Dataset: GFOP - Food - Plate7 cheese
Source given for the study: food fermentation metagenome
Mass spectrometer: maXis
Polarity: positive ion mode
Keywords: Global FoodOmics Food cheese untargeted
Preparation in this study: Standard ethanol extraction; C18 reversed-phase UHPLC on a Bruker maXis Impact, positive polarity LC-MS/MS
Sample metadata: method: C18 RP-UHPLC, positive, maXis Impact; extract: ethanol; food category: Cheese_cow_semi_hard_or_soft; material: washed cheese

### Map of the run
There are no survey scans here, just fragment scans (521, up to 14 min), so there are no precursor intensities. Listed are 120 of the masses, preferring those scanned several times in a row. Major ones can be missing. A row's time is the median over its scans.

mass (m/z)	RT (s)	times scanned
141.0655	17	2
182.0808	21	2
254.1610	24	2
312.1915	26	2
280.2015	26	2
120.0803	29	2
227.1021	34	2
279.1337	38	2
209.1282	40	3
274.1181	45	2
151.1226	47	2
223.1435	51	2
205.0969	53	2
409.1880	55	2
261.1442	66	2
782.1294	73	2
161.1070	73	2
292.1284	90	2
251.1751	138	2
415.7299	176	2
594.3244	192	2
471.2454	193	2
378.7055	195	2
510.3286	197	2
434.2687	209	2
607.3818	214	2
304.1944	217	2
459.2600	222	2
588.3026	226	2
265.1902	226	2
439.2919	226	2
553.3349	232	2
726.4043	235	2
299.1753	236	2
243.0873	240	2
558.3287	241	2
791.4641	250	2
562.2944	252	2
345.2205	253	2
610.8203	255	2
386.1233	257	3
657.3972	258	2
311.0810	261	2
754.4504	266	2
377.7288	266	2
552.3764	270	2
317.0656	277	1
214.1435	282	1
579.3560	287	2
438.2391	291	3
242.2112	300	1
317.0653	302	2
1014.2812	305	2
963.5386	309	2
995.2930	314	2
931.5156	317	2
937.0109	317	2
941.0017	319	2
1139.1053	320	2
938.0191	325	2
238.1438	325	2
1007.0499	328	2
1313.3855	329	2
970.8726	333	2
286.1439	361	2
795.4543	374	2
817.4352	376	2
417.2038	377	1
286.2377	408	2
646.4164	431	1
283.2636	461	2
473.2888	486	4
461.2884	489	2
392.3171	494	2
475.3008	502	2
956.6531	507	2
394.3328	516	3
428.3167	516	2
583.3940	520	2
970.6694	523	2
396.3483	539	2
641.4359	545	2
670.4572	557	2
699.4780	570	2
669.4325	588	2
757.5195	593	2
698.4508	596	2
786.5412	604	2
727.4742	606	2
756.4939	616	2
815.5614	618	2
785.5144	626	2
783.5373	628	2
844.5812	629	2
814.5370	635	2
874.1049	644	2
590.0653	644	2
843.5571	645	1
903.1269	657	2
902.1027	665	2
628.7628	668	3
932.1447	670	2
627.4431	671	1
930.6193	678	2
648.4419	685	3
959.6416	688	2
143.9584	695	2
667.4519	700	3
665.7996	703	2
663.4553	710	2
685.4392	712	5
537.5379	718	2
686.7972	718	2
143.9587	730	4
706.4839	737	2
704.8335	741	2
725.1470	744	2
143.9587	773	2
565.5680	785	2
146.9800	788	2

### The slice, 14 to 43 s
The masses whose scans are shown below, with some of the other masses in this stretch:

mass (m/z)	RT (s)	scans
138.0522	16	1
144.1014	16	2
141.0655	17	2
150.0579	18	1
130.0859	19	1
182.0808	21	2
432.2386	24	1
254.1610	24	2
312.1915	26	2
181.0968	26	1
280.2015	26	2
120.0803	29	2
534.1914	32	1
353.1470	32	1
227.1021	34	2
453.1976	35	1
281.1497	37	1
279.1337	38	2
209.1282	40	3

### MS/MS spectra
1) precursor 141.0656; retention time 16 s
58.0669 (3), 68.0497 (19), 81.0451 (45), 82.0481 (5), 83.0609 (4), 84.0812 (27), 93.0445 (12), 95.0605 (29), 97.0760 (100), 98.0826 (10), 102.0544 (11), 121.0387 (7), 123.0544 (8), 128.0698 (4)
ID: Ion C6H9N2O2+, likely [M+H]+ of C6H8N2O2; structure open.
Fragment ions:
  68.0497: C4H6N+
  81.0451: C4H5N2+
  83.0609: C4H7N2+
  93.0445: C5H5N2+
  95.0605: C5H7N2+
  97.0760: C5H9N2+
  102.0544: C4H8NO2+
  123.0544: C6H7N2O+

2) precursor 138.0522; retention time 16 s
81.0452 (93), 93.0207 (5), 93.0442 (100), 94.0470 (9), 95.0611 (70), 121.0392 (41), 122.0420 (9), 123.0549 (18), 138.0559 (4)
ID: Fragments with one fitting formula: 93.0442 C5H5N2+, 81.0452 C4H5N2+.

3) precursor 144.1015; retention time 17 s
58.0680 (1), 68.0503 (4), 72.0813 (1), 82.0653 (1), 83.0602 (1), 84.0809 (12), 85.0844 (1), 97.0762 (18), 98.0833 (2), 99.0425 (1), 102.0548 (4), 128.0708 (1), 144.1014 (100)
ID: Ion formula probably C7H14NO2+.
Fragment ions:
  68.0503: C4H6N+
  84.0809: C5H10N+
  102.0548: C4H8NO2+
  144.1014: precursor

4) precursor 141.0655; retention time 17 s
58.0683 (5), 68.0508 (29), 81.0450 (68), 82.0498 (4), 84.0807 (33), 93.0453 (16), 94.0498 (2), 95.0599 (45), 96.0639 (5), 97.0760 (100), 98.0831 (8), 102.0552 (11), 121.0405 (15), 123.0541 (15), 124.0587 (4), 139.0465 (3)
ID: Ion C6H9N2O2+, likely [M+H]+ of C6H8N2O2; structure open.
Fragment ions:
  81.0450: C4H5N2+
  93.0453: C5H5N2+
  95.0599: C5H7N2+
  97.0760: C5H9N2+
  102.0552: C4H8NO2+
  123.0541: C6H7N2O+

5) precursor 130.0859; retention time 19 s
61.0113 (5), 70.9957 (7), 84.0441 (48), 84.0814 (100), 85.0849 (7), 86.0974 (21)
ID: [M+H]+ of C6H11NO2; best candidate, uncertain: Pipecolic acid, O=C(O)C1CCCCN1.
Fragment ions:
  84.0441: C4H6NO+
  84.0814: C5H10N+
  86.0974: C5H12N+
Candidates for C6H11NO2 [M+H]+, with the chance of each:
  Pipecolic acid, O=C(O)C1CCCCN1: 0.68
  something else: 0.32

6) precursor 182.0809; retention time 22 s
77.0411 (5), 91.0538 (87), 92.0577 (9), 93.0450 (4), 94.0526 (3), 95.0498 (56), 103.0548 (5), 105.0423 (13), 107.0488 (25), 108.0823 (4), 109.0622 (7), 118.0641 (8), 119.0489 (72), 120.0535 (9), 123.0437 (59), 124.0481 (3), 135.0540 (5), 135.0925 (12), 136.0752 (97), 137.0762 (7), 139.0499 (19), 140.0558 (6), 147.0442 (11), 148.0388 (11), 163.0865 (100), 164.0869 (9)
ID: Likely Tyrosine, NC(Cc1ccc(O)cc1)C(=O)O (C9H11NO3, [M+H]+).
Fragment ions:
  91.0538: C7H7+ benzyl/tropylium
  95.0498: C6H7O+ (piece *c1ccc(O)cc1)
  103.0548: C8H7+
  107.0488: C7H7O+ hydroxybenzyl
  118.0641: C8H8N+
  119.0489: C8H7O+
  123.0437: C7H7O2+
  136.0752: C8H10NO+ tyrosine immonium
  147.0442: C9H7O2+
  148.0388: C8H6NO2+
Candidates for C9H11NO3 [M+H]+, with the chance of each:
  Tyrosine, NC(Cc1ccc(O)cc1)C(=O)O: 0.87
  something else: 0.13

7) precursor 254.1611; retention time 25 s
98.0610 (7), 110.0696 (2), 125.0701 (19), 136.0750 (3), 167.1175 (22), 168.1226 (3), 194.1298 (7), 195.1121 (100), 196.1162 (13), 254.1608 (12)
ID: Tentatively Verpacamide A, NC(N)=NCCCC1NC(=O)C2CCCN2C1=O or a related isomer (C11H19N5O2, [M+H]+).
Fragment ions:
  98.0610: C5H8NO+
  125.0701: C6H9N2O+
  167.1175: C9H15N2O+
  194.1298: C10H16N3O+
  195.1121: C10H15N2O2+
  254.1608: precursor

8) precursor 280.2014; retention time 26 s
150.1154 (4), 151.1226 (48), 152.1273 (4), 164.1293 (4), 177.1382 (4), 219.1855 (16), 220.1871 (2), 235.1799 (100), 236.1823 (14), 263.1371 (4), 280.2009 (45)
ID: The ion is C15H26N3O2+.
Fragment ions:
  151.1226: C9H15N2+
  177.1382: C11H17N2+
  219.1855: C14H23N2+
  235.1799: C14H23N2O+
  280.2009: precursor

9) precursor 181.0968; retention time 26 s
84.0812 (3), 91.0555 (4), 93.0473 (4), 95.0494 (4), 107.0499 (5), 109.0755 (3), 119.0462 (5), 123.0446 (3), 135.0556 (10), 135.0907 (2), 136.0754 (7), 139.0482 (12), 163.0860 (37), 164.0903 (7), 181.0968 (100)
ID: The ion is C9H13N2O2+.
Fragment ions:
  84.0812: C5H10N+
  95.0494: C6H7O+
  107.0499: C7H7O+
  109.0755: C6H9N2+
  123.0446: C7H7O2+
  135.0556: C7H7N2O+
  135.0907: C8H11N2+
  136.0754: C8H10NO+
  163.0860: C9H11N2O+
  181.0968: precursor

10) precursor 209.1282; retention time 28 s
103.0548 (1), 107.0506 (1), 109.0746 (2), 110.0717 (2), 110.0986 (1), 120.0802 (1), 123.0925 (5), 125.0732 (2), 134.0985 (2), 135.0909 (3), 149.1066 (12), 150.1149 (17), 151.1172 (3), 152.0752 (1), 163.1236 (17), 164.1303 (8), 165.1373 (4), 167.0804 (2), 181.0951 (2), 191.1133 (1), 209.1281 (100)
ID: The ion is C11H17N2O2+.
Fragment ions:
  103.0548: C8H7+
  120.0802: C8H10N+
  123.0925: C7H11N2+
  135.0909: C8H11N2+
  149.1066: C9H13N2+
  150.1149: C9H14N2+•
  163.1236: C10H15N2+
  164.1303: C10H16N2+•
  165.1373: C10H17N2+
  167.0804: C8H11N2O2+
  209.1281: precursor

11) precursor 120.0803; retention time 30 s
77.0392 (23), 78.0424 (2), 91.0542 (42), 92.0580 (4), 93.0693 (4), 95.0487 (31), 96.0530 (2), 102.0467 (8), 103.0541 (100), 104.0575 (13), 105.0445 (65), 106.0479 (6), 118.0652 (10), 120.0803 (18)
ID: The ion is C8H10N+.
Fragment ions:
  77.0392: C6H5+
  91.0542: C7H7+
  93.0693: C7H9+
  103.0541: C8H7+
  120.0803: precursor

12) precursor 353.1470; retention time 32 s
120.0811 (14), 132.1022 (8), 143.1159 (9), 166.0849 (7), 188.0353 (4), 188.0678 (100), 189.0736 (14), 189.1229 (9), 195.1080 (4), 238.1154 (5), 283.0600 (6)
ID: Ion formula probably C18H22N2NaO4+.
Fragment ions:
  120.0811: C8H10N+
  132.1022: C6H14NO2+
  166.0849: C9H12NO2+
  188.0353: C10H6NO3+
  188.0678: C9H11NNaO2+
  189.1229: C8H17N2O3+

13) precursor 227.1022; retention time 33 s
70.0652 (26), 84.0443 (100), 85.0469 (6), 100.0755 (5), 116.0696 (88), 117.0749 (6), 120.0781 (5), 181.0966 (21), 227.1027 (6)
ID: The ion is C10H15N2O4+.
Fragment ions:
  70.0652: C4H8N+
  84.0443: C4H6NO+
  100.0755: C5H10NO+
  116.0696: C5H10NO2+
  181.0966: C9H13N2O2+
  227.1027: precursor

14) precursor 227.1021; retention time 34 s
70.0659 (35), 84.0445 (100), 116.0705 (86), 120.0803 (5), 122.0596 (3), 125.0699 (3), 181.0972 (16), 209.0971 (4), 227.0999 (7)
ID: [M+H]+, C10H14N2O4, O=C1CCC(C(=O)N2CCCC2C(=O)O)N1, PyroGlu-Pro [level 2].
Fragment ions:
  70.0659: C4H8N+ pyrrolinium (proline/pyrrolidine immonium)
  84.0445: C4H6NO+ (piece *C1CCC(=O)N1)
  116.0705: C5H10NO2+
  125.0699: C6H9N2O+
  181.0972: C9H13N2O2+
  227.0999: precursor

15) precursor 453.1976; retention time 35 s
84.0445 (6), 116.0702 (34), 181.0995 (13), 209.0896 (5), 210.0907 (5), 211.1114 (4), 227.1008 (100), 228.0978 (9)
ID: Comes out with scan 14, and the two masses fit one molecule, C10H14N2O4, as [M+H]+ there and [2M+H]+ here. The ion is then C20H29N4O8+.
Fragment ions:
  84.0445: C4H6NO+
  116.0702: C5H10NO2+
  181.0995: C14H13+
  210.0907: C14H12NO+
  211.1114: C15H15O+
  227.1008: C10H15N2O4+
  228.0978: C9H14N3O4+

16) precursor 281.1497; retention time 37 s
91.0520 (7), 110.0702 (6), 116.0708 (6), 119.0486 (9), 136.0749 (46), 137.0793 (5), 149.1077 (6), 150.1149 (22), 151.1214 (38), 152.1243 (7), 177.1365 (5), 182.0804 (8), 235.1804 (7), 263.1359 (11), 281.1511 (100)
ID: Ion C14H21N2O4+, likely [M+H]+ of C14H20N2O4; structure open.
Fragment ions:
  116.0708: C5H10NO2+
  119.0486: C8H7O+
  136.0749: C8H10NO+
  149.1077: C9H13N2+
  150.1149: C9H14N2+•
  182.0804: C9H12NO3+
  281.1511: precursor
Candidates for C14H20N2O4 [M+H]+, with the chance of each:
  CCCC(N)C(=O)NC(Cc1ccc(O)cc1)C(=O)O: 0.04
  CC(C)(N)CC(=O)NC(Cc1ccc(O)cc1)C(=O)O: 0.04
  CCCC(NC(=O)C(N)Cc1ccc(O)cc1)C(=O)O (in silico): 0.04
  Val-Tyr, CC(C)C(N)C(=O)NC(Cc1ccc(O)cc1)C(=O)O: 0.03
  something else: 0.85

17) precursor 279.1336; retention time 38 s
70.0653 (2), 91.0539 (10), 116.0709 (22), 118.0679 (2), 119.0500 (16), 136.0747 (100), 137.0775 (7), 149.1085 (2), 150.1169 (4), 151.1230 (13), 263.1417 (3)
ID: Formula C14H18N2O4, ion [M+H]+. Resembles tyrosyl-proline (NC(Cc1ccc(O)cc1)C(=O)N1CCCC1C(=O)O) but not peak for peak; possibly an isomer.
Fragment ions:
  70.0653: C4H8N+
  91.0539: C7H7+
  116.0709: C5H10NO2+
  119.0500: C8H7O+
  136.0747: C8H10NO+

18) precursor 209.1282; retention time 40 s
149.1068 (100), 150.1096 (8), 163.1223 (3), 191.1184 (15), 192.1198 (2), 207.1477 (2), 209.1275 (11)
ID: The ion is C11H17N2O2+.
Fragment ions:
  149.1068: C9H13N2+
  191.1184: C11H15N2O+
  209.1275: precursor

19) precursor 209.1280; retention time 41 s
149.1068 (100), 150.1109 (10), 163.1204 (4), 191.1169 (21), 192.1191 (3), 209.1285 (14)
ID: The ion is C11H17N2O2+.
Fragment ions:
  149.1068: C9H13N2+
  191.1169: C11H15N2O+
  209.1285: precursor

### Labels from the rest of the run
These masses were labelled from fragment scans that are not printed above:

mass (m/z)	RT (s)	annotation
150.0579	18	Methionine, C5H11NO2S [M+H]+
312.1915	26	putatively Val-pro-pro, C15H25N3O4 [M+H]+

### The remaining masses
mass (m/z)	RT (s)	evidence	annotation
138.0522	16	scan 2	unassigned
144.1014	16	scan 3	tentatively C7H14NO2+
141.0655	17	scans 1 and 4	probably C6H8N2O2 [M+H]+
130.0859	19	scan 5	tentatively Pipecolic acid, C6H11NO2 [M+H]+
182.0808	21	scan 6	likely Tyrosine, C9H11NO3 [M+H]+
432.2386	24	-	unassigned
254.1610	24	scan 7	tentatively Verpacamide A or an isomer, C11H19N5O2 [M+H]+
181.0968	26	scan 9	C9H13N2O2+
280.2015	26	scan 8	C15H26N3O2+
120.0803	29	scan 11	C8H10N+
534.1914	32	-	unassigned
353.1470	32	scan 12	tentatively C18H22N2NaO4+
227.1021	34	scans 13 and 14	putatively PyroGlu-Pro, C10H14N2O4 [M+H]+
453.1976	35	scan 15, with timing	probably [2M+H]+ of the molecule that gives 227.1021 (putatively PyroGlu-Pro)
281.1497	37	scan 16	probably C14H20N2O4 [M+H]+
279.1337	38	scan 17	tentatively tyrosyl-proline or an isomer, C14H18N2O4 [M+H]+
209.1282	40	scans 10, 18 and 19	C11H17N2O2+

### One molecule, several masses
- At 34 s, 2 masses probably come from one molecule, putatively PyroGlu-Pro (C10H14N2O4): 227.1021 [M+H]+ and 453.1976 [2M+H]+.